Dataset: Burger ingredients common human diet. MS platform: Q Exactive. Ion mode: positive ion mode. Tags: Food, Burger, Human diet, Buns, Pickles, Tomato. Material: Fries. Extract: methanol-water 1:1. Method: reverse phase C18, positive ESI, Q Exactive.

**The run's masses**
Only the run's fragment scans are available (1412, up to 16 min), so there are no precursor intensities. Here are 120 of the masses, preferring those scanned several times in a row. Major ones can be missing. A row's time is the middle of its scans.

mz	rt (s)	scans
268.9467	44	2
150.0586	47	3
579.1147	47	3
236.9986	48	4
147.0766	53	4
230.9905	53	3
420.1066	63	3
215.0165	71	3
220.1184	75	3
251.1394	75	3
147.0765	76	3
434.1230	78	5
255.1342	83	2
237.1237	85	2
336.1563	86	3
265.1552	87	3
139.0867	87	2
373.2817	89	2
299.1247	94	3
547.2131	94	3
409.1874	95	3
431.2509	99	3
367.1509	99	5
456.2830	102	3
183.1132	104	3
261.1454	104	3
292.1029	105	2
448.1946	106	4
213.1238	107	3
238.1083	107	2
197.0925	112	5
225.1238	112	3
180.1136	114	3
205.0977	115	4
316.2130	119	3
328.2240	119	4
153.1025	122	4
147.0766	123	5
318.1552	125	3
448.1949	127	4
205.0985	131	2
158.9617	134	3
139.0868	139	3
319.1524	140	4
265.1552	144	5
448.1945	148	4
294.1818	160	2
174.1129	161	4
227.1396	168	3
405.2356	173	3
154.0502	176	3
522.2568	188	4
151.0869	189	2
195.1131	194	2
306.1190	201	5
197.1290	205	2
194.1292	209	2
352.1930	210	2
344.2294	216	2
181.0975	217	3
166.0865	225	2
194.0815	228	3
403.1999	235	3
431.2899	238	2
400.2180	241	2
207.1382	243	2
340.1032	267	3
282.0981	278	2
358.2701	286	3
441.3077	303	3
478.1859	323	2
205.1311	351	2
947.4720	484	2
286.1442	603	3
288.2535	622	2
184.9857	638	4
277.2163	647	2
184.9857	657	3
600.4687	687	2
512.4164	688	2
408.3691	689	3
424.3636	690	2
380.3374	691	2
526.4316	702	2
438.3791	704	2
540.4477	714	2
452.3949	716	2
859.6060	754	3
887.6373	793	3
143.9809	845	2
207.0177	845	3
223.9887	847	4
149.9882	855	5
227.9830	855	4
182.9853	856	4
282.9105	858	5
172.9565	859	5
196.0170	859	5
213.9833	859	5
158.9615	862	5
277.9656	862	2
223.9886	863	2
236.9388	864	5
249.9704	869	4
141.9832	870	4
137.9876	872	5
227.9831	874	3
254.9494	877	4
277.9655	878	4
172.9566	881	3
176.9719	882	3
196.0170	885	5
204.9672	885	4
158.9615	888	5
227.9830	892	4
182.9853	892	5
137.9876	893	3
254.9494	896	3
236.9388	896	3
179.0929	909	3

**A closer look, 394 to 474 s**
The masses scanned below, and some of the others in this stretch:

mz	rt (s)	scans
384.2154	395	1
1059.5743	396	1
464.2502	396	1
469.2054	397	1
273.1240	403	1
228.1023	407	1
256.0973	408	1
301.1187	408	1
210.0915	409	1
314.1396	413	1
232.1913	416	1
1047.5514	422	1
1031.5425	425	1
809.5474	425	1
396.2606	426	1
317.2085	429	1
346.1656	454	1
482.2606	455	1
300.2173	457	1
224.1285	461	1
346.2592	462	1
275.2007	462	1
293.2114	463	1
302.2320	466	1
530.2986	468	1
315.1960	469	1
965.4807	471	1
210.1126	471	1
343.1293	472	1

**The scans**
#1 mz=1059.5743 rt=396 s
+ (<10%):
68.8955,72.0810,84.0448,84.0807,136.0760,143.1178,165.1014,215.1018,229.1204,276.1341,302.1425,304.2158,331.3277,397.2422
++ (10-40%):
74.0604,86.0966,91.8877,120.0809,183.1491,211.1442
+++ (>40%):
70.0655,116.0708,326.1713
Fragments with one fitting formula: 136.0760 C8H10NO+, 120.0809 C8H10N+, 116.0708 C5H10NO2+, 86.0966 C5H12N+, 84.0448 C4H6NO+, 74.0604 C3H8NO+, 72.0810 C4H10N+, 70.0655 C4H8N+. Possible markers: 120.0809 (phenylalanine immonium), 86.0966 (leucine or isoleucine immonium), 70.0655 (proline immonium).

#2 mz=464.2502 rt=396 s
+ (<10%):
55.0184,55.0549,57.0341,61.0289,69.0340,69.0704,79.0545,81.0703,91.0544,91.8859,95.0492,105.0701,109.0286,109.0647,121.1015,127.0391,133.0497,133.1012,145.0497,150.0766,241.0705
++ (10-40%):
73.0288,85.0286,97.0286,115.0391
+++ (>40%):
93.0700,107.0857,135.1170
Level 3: C21H34O10 | [M+NH4]+ | CC1(C)C2CC=C(COC3OC(COC4OCC(O)(CO)C4O)C(O)C(O)C3O)C1C2 or isomer The isomer [(1S,5R)-6,6-Dimethylbicyclo[3.1.1]hept-2-en-2-yl]methyl 6-O-alpha-L-arabinopyranosyl-beta-D-glucopyranoside (CC1(C)C2CC=C(COC3OC(COC4OCC(O)C(O)C4O)C(O)C(O)C3O)C1C2) fits about as well. (Lipids and lipid-like molecules > Prenol lipids).
Peak assignments: 55.0184 C3H3O+ | 57.0341 C3H5O+ | 61.0289 C2H5O2+ | 69.0340 C4H5O+ | 69.0704 C5H9+ | 73.0288 C3H5O2+ | 79.0545 C6H7+ | 81.0703 C6H9+ | 85.0286 C4H5O2+ | 91.0544 C7H7+ | 93.0700 C7H9+ | 95.0492 C6H7O+ | 97.0286 C5H5O2+ | 105.0701 C8H9+ | 107.0857 C8H11+ | 109.0286 C6H5O2+ | 115.0391 C5H7O3+ | 127.0391 C6H7O3+ | 133.0497 C5H9O4+ | 133.1012 C10H13+ | 135.1170 C10H15+ | 145.0497 C6H9O4+ | 150.0766 C5H12NO4+

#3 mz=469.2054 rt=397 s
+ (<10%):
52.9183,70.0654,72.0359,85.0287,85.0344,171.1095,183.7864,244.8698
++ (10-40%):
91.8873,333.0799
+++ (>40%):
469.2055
Comes out with scan 2, and together they fit one molecule, C21H34O10, as [M+NH4]+ there and [M+Na]+ here. From this scan alone: Fragments with one fitting formula: 85.0287 C4H5O2+, 70.0654 C4H8N+. Possible markers: 70.0654 (proline immonium).

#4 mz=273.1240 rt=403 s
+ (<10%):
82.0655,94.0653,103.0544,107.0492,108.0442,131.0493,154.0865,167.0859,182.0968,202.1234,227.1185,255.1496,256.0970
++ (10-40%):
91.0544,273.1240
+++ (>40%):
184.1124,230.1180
C15H17N2O3+; most likely C15H16N2O3 as [M+H]+. No structure assigned. Confidence 1.00.
Peak assignments: 82.0655 C5H8N+ | 91.0544 C7H7+ | 103.0544 C8H7+ | 131.0493 C9H7O+ | 184.1124 C13H14N+ (loss of C2H3NO3) | 227.1185 C14H15N2O+ (loss of CH2O2) | 230.1180 C14H16NO2+ (loss of HNCO) | 273.1240 C15H17N2O3+ precursor

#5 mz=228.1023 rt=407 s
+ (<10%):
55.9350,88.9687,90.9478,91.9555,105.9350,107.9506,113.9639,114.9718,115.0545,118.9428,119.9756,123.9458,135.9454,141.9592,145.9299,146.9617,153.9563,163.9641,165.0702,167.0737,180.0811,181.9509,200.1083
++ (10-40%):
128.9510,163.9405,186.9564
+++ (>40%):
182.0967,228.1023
Ion formula probably C14H14NO2+. Another ion of the same compound would help confirm this. Confidence 0.87.
Peak assignments: 165.0702 C13H9+ (loss of CH5NO2) | 182.0967 C13H12N+ (loss of CH2O2) | 228.1023 C14H14NO2+ precursor

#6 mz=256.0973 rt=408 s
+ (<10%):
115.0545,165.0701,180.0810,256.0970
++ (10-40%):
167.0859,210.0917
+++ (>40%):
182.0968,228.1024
Comes out with scan 4, and the two masses fit one molecule, C15H16N2O3, as [M+H]+ there and [M+H-NH3]+ here. The ion is then C15H14NO3+.
Peak assignments: 165.0701 C13H9+ (loss of C2H5NO3) | 167.0859 C13H11+ (loss of C2H3NO3) | 182.0968 C13H12N+ (loss of C2H2O3) | 210.0917 C14H12NO+ (loss of CH2O2) | 228.1024 C14H14NO2+ (loss of CO) | 256.0970 C15H14NO3+ precursor
Ranked candidates for C15H13NO3 [M+H]+: O=Cc1ccc2n1C(Cc1ccccc1)C(=O)OC2 0.31 | not listed 0.69

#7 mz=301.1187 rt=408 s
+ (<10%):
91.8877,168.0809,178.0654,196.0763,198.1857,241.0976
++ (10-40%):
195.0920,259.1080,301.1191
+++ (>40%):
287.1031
C16H17N2O4+; most likely C16H16N2O4 as [M+H]+. No structure assigned. Confidence 0.98.
Peak assignments: 195.0920 C13H11N2+ | 241.0976 C14H13N2O2+ (loss of C2H4O2) | 259.1080 C14H15N2O3+ (loss of C2H2O) | 287.1031 C15H15N2O4+ (loss of CH2) | 301.1191 C16H17N2O4+ precursor
Ranked candidates for C16H16N2O4 [M+H]+: COC(=O)c1ccc(NC(Cc2ccccc2)C(=O)O)cn1 (in silico) 0.16 | not listed 0.84

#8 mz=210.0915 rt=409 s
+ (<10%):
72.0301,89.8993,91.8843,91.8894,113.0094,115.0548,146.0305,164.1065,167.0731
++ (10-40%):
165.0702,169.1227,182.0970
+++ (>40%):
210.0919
Ion formula C14H12NO+; adduct and structure open.

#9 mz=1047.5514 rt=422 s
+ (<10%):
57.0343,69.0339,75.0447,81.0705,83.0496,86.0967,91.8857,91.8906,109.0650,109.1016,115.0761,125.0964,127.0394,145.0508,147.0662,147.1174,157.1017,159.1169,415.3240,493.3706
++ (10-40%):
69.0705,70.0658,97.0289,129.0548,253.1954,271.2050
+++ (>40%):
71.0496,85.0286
Ion formula probably C50H83N2O21+. Confidence 0.59.
Peak assignments: 57.0343 C3H5O+ | 69.0339 C4H5O+ | 69.0705 C5H9+ | 70.0658 C4H8N+ | 71.0496 C4H7O+ | 75.0447 C3H7O2+ | 81.0705 C6H9+ | 83.0496 C5H7O+ | 85.0286 C4H5O2+ | 86.0967 C5H12N+ | 97.0289 C5H5O2+ | 109.0650 C7H9O+ | 109.1016 C8H13+ | 115.0761 C6H11O2+ | 125.0964 C8H13O+ | 127.0394 C6H7O3+ | 129.0548 C6H9O3+ | 147.0662 C6H11O4+ | 147.1174 C11H15+ | 157.1017 C12H13+ | 159.1169 C12H15+ | 253.1954 C19H25+ | 271.2050 C19H27O+

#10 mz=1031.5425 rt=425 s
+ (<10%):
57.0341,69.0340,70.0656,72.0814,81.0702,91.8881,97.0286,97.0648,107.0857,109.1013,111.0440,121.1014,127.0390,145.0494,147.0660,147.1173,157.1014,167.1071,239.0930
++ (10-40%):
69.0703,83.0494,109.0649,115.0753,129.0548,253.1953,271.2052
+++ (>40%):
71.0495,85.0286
Ion formula C51H83O21+; adduct and structure open. Confidence 1.00. Likely class: Steroids and steroid derivatives.
Peak assignments: 57.0341 C3H5O+ | 69.0340 C4H5O+ | 69.0703 C5H9+ | 71.0495 C4H7O+ | 81.0702 C6H9+ | 83.0494 C5H7O+ | 85.0286 C4H5O2+ | 97.0286 C5H5O2+ | 97.0648 C6H9O+ | 109.0649 C7H9O+ | 109.1013 C8H13+ | 111.0440 C6H7O2+ | 115.0753 C6H11O2+ | 127.0390 C6H7O3+ | 129.0548 C6H9O3+ | 145.0494 C6H9O4+ | 147.0660 C6H11O4+ | 147.1173 C11H15+ | 157.1014 C12H13+ | 167.1071 C10H15O2+ | 253.1953 C19H25+ | 271.2052 C19H27O+

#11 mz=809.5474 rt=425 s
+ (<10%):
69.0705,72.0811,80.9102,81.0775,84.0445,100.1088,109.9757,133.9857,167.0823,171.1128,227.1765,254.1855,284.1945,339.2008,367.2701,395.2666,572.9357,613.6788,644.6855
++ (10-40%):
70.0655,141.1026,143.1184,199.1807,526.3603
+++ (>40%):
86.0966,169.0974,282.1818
Fragments with one fitting formula: 169.0974 C8H13N2O2+, 143.1184 C7H15N2O+, 141.1026 C7H13N2O+, 86.0966 C5H12N+, 72.0811 C4H10N+, 70.0655 C4H8N+. Possible markers: 86.0966 (leucine or isoleucine immonium), 70.0655 (proline immonium).

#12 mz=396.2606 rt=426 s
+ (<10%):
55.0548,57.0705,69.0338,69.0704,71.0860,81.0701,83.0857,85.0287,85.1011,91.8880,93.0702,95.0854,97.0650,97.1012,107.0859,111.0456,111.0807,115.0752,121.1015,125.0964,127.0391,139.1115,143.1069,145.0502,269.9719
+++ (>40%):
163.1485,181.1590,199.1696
C18H38NO8+; most likely C18H34O8 as [M+NH4]+. No structure assigned. Confidence 0.99. Likely class: Fatty Acyls.
Peak assignments: 57.0705 C4H9+ | 81.0701 C6H9+ | 83.0857 C6H11+ | 85.0287 C4H5O2+ | 95.0854 C7H11+ | 97.1012 C7H13+ | 107.0859 C8H11+ | 121.1015 C9H13+ | 163.1485 C12H19+ | 181.1590 C12H21O+ | 199.1696 C12H23O2+

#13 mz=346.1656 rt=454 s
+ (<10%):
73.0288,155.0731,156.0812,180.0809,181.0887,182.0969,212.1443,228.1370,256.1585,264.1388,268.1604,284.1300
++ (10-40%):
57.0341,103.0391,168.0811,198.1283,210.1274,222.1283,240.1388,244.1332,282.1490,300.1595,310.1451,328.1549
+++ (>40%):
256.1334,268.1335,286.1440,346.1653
C19H24NO5+; most likely C19H23NO5 as [M+H]+. No structure assigned. Confidence 0.91.
Peak assignments: 57.0341 C3H5O+ | 73.0288 C3H5O2+ | 103.0391 C4H7O3+ | 156.0812 C11H10N+ | 168.0811 C12H10N+ | 180.0809 C13H10N+ | 182.0969 C13H12N+ | 198.1283 C14H16N+ | 210.1274 C15H16N+ | 212.1443 C15H18N+ | 222.1283 C16H16N+ | 240.1388 C16H18NO+ | 244.1332 C15H18NO2+ | 256.1334 C16H18NO2+ (loss of C3H6O3) | 264.1388 C18H18NO+ | 268.1335 C17H18NO2+ (loss of C2H6O3) | 282.1490 C18H20NO2+ (loss of CH2O2 + H2O) | 286.1440 C17H20NO3+ (loss of C2H4O2) | 300.1595 C18H22NO3+ (loss of CH2O2) | 310.1451 C19H20NO3+ (loss of 2 H2O) | 328.1549 C19H22NO4+ (loss of H2O) | 346.1653 C19H24NO5+ precursor

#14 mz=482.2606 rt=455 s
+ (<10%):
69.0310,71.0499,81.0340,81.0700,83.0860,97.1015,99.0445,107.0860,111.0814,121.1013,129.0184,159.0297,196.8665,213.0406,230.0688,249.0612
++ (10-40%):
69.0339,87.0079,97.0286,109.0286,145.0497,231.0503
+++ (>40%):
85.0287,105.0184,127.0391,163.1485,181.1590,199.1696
C21H40NO11+; most likely C21H36O11 as [M+NH4]+. No structure assigned. Confidence 0.99.
Peak assignments: 69.0339 C4H5O+ | 81.0340 C5H5O+ | 81.0700 C6H9+ | 83.0860 C6H11+ | 85.0287 C4H5O2+ | 87.0079 C3H3O3+ | 97.0286 C5H5O2+ | 97.1015 C7H13+ | 99.0445 C5H7O2+ | 105.0184 C3H5O4+ | 107.0860 C8H11+ | 109.0286 C6H5O2+ | 127.0391 C6H7O3+ | 145.0497 C6H9O4+ | 159.0297 C6H7O5+ | 163.1485 C12H19+ | 181.1590 C12H21O+ | 199.1696 C12H23O2+ | 213.0406 C9H9O6+ | 231.0503 C9H11O7+ | 249.0612 C9H13O8+

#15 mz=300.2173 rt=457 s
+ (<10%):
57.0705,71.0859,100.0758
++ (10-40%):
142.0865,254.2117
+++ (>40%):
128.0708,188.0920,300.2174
C16H30NO4+; most likely C16H29NO4 as [M+H]+. No structure assigned. Confidence 0.99. Likely class: Carboxylic acids and derivatives.
Peak assignments: 71.0859 C5H11+ | 100.0758 C5H10NO+ | 128.0708 C6H10NO2+ | 142.0865 C7H12NO2+ | 188.0920 C8H14NO4+ | 254.2117 C15H28NO2+ (loss of CH2O2) | 300.2174 C16H30NO4+ precursor
Ranked candidates for C16H29NO4 [M+H]+: 4-(2-ethylhexoxy)-4-oxo-2-pyrrolidin-1-ylbutanoic acid, CCCCC(CC)COC(=O)CC(C(=O)O)N1CCCC1 0.22 | CCCCC(CC)COC(=O)CCN1CCCC1C(=O)O (in silico) 0.08 | not listed 0.70

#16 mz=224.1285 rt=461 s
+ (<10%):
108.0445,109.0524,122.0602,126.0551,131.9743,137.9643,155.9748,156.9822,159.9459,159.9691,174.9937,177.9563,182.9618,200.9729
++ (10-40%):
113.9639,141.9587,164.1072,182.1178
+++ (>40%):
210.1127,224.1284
Ion formula C12H18NO3+; adduct and structure open. Confidence 0.98. Likely class: Pyridines and derivatives.
Peak assignments: 108.0445 C6H6NO+ | 122.0602 C7H8NO+ | 126.0551 C6H8NO2+ (loss of C6H10O) | 164.1072 C10H14NO+ (loss of C2H4O2) | 182.1178 C10H16NO2+ (loss of C2H2O) | 210.1127 C11H16NO3+ (loss of CH2) | 224.1284 C12H18NO3+ precursor

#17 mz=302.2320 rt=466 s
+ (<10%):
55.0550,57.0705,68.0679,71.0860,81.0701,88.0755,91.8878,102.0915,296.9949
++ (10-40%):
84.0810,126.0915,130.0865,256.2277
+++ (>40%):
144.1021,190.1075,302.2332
C16H32NO4+; most likely C16H31NO4 as [M+H]+. No structure assigned. Confidence 0.98. Likely class: Carboxylic acids and derivatives.
Peak assignments: 57.0705 C4H9+ | 71.0860 C5H11+ | 84.0810 C5H10N+ | 102.0915 C5H12NO+ | 126.0915 C7H12NO+ | 130.0865 C6H12NO2+ | 144.1021 C7H14NO2+ | 190.1075 C8H16NO4+ | 256.2277 C15H30NO2+ (loss of CH2O2) | 302.2332 C16H32NO4+ precursor

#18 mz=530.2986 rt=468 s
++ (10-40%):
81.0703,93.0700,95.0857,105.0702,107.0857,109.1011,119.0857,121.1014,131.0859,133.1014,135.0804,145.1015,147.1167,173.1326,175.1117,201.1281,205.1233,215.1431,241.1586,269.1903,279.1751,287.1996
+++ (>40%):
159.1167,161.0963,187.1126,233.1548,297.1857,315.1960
Ion formula probably C26H44NO10+. Confidence 0.65.
Peak assignments: 81.0703 C6H9+ | 93.0700 C7H9+ | 95.0857 C7H11+ | 105.0702 C8H9+ | 107.0857 C8H11+ | 109.1011 C8H13+ | 119.0857 C9H11+ | 121.1014 C9H13+ | 131.0859 C10H11+ | 133.1014 C10H13+ | 135.0804 C9H11O+ | 145.1015 C11H13+ | 147.1167 C11H15+ | 159.1167 C12H15+ | 161.0963 C11H13O+ | 173.1326 C13H17+ | 175.1117 C12H15O+ | 187.1126 C13H15O+ | 201.1281 C14H17O+ | 205.1233 C13H17O2+ | 215.1431 C15H19O+ | 233.1548 C15H21O2+ | 241.1586 C17H21O+ | 269.1903 C19H25O+ | 279.1751 C20H23O+

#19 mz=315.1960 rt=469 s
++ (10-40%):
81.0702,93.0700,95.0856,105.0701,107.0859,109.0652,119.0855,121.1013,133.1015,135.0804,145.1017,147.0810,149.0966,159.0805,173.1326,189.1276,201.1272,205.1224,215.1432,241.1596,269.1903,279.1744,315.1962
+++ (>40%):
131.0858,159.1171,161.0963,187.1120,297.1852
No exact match. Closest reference: 7alpha-Hydroxydehydrocostus lactone, C=C1CCC2(O)C(=C)C(=O)OC2C2C(=C)CCC12 ([M+H]+ 247.1329), shifted by +68.0626 (+C5H8). So [M+H]+ of C20H26O3. The formula is firmer than the structure.
Peak assignments: 81.0702 C6H9+ | 93.0700 C7H9+ | 95.0856 C7H11+ | 105.0701 C8H9+ | 107.0859 C8H11+ | 109.0652 C7H9O+ | 119.0855 C9H11+ | 121.1013 C9H13+ | 131.0858 C10H11+ | 133.1015 C10H13+ | 135.0804 C9H11O+ | 145.1017 C11H13+ | 147.0810 C10H11O+ | 149.0966 C10H13O+ | 159.0805 C11H11O+ | 159.1171 C12H15+ | 173.1326 C13H17+ | 187.1120 C13H15O+ | 189.1276 C13H17O+ | 201.1272 C14H17O+ | 215.1432 C15H19O+ | 241.1596 C17H21O+ (loss of C3H6O2) | 269.1903 C19H25O+ (loss of CH2O2) | 279.1744 C20H23O+ (loss of 2 H2O) | 297.1852 C20H25O2+ (loss of H2O) | 315.1962 C20H27O3+ precursor

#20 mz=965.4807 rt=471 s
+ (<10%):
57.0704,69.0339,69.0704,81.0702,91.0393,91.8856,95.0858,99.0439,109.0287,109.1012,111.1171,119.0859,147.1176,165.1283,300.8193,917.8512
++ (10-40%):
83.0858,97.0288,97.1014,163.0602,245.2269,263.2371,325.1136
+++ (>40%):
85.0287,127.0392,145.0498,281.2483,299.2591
Fragments with one fitting formula: 145.0498 C6H9O4+, 127.0392 C6H7O3+, 119.0859 C9H11+, 111.1171 C8H15+, 109.1012 C8H13+, 109.0287 C6H5O2+, 97.1014 C7H13+, 97.0288 C5H5O2+, 95.0858 C7H11+, 91.0393 C3H7O3+, 85.0287 C4H5O2+, 83.0858 C6H11+, 81.0702 C6H9+, 69.0704 C5H9+, 69.0339 C4H5O+, 57.0704 C4H9+.

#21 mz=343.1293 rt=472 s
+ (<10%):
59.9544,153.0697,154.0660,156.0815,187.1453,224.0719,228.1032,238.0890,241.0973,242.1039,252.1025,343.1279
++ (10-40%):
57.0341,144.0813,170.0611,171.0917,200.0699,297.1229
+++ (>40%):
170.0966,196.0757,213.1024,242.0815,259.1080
Ion formula probably C18H19N2O5+. Confidence 0.74.
Peak assignments: 57.0341 C3H5O+ | 144.0813 C10H10N+ | 154.0660 C11H8N+ | 156.0815 C11H10N+ | 170.0611 C11H8NO+ | 170.0966 C12H12N+ | 171.0917 C11H11N2+ | 196.0757 C13H10NO+ | 213.1024 C13H13N2O+ | 241.0973 C14H13N2O2+ | 242.0815 C14H12NO3+ | 259.1080 C14H15N2O3+ (loss of C4H4O2) | 297.1229 C17H17N2O3+ (loss of CH2O2) | 343.1279 C18H19N2O5+ precursor

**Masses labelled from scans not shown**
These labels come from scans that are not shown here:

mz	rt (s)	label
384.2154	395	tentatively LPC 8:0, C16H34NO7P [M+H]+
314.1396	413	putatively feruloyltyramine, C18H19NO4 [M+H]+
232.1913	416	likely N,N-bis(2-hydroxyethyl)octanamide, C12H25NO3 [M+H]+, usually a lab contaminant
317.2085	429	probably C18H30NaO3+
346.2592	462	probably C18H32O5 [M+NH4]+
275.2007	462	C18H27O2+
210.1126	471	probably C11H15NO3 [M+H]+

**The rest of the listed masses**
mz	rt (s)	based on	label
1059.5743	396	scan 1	unknown
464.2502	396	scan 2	tentatively CC1(C)C2CC=C(COC3OC(COC4OCC(O)(CO)C4O)C(O)C(O)C3O)C1C2 or an isomer, C21H34O10 [M+NH4]+
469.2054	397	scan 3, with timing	probably [M+Na]+ of the molecule that gives 464.2502 (C21H34O10)
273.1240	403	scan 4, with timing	probably [M+NH4]+ of the molecule that gives 256.0973 (C15H13NO3)
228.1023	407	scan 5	tentatively C14H14NO2+
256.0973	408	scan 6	probably C15H13NO3 [M+H]+
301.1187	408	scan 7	probably C16H16N2O4 [M+H]+
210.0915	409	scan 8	probably C14H12NO+
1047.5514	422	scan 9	tentatively C50H83N2O21+
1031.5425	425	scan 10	C51H83O21+
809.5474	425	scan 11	unknown
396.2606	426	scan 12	probably C18H34O8 [M+NH4]+
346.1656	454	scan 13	probably C19H23NO5 [M+H]+
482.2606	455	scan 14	probably C21H36O11 [M+NH4]+
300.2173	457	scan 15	probably C16H29NO4 [M+H]+
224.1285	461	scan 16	C12H18NO3+
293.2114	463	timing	probably [M+H-2H2O]+ of the molecule that gives 346.2592 (C18H32O5)
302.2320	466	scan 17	probably C16H31NO4 [M+H]+
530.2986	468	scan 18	tentatively C26H44NO10+
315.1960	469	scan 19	probably C20H26O3 [M+H]+
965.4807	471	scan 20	unknown
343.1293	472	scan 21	tentatively C18H19N2O5+

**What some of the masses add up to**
- At 396 s, 2 masses probably come from one molecule, tentatively CC1(C)C2CC=C(COC3OC(COC4OCC(O)(CO)C4O)C(O)C(O)C3O)C1C2 or an isomer (C21H34O10): 464.2502 [M+NH4]+ and 469.2054 [M+Na]+.
- At 408 s, 2 masses probably come from one molecule, C15H13NO3: 256.0973 [M+H]+ and 273.1240 [M+NH4]+.
- At 462 s, 2 masses probably come from one molecule, C18H32O5: 346.2592 [M+NH4]+ and 293.2114 [M+H-2H2O]+.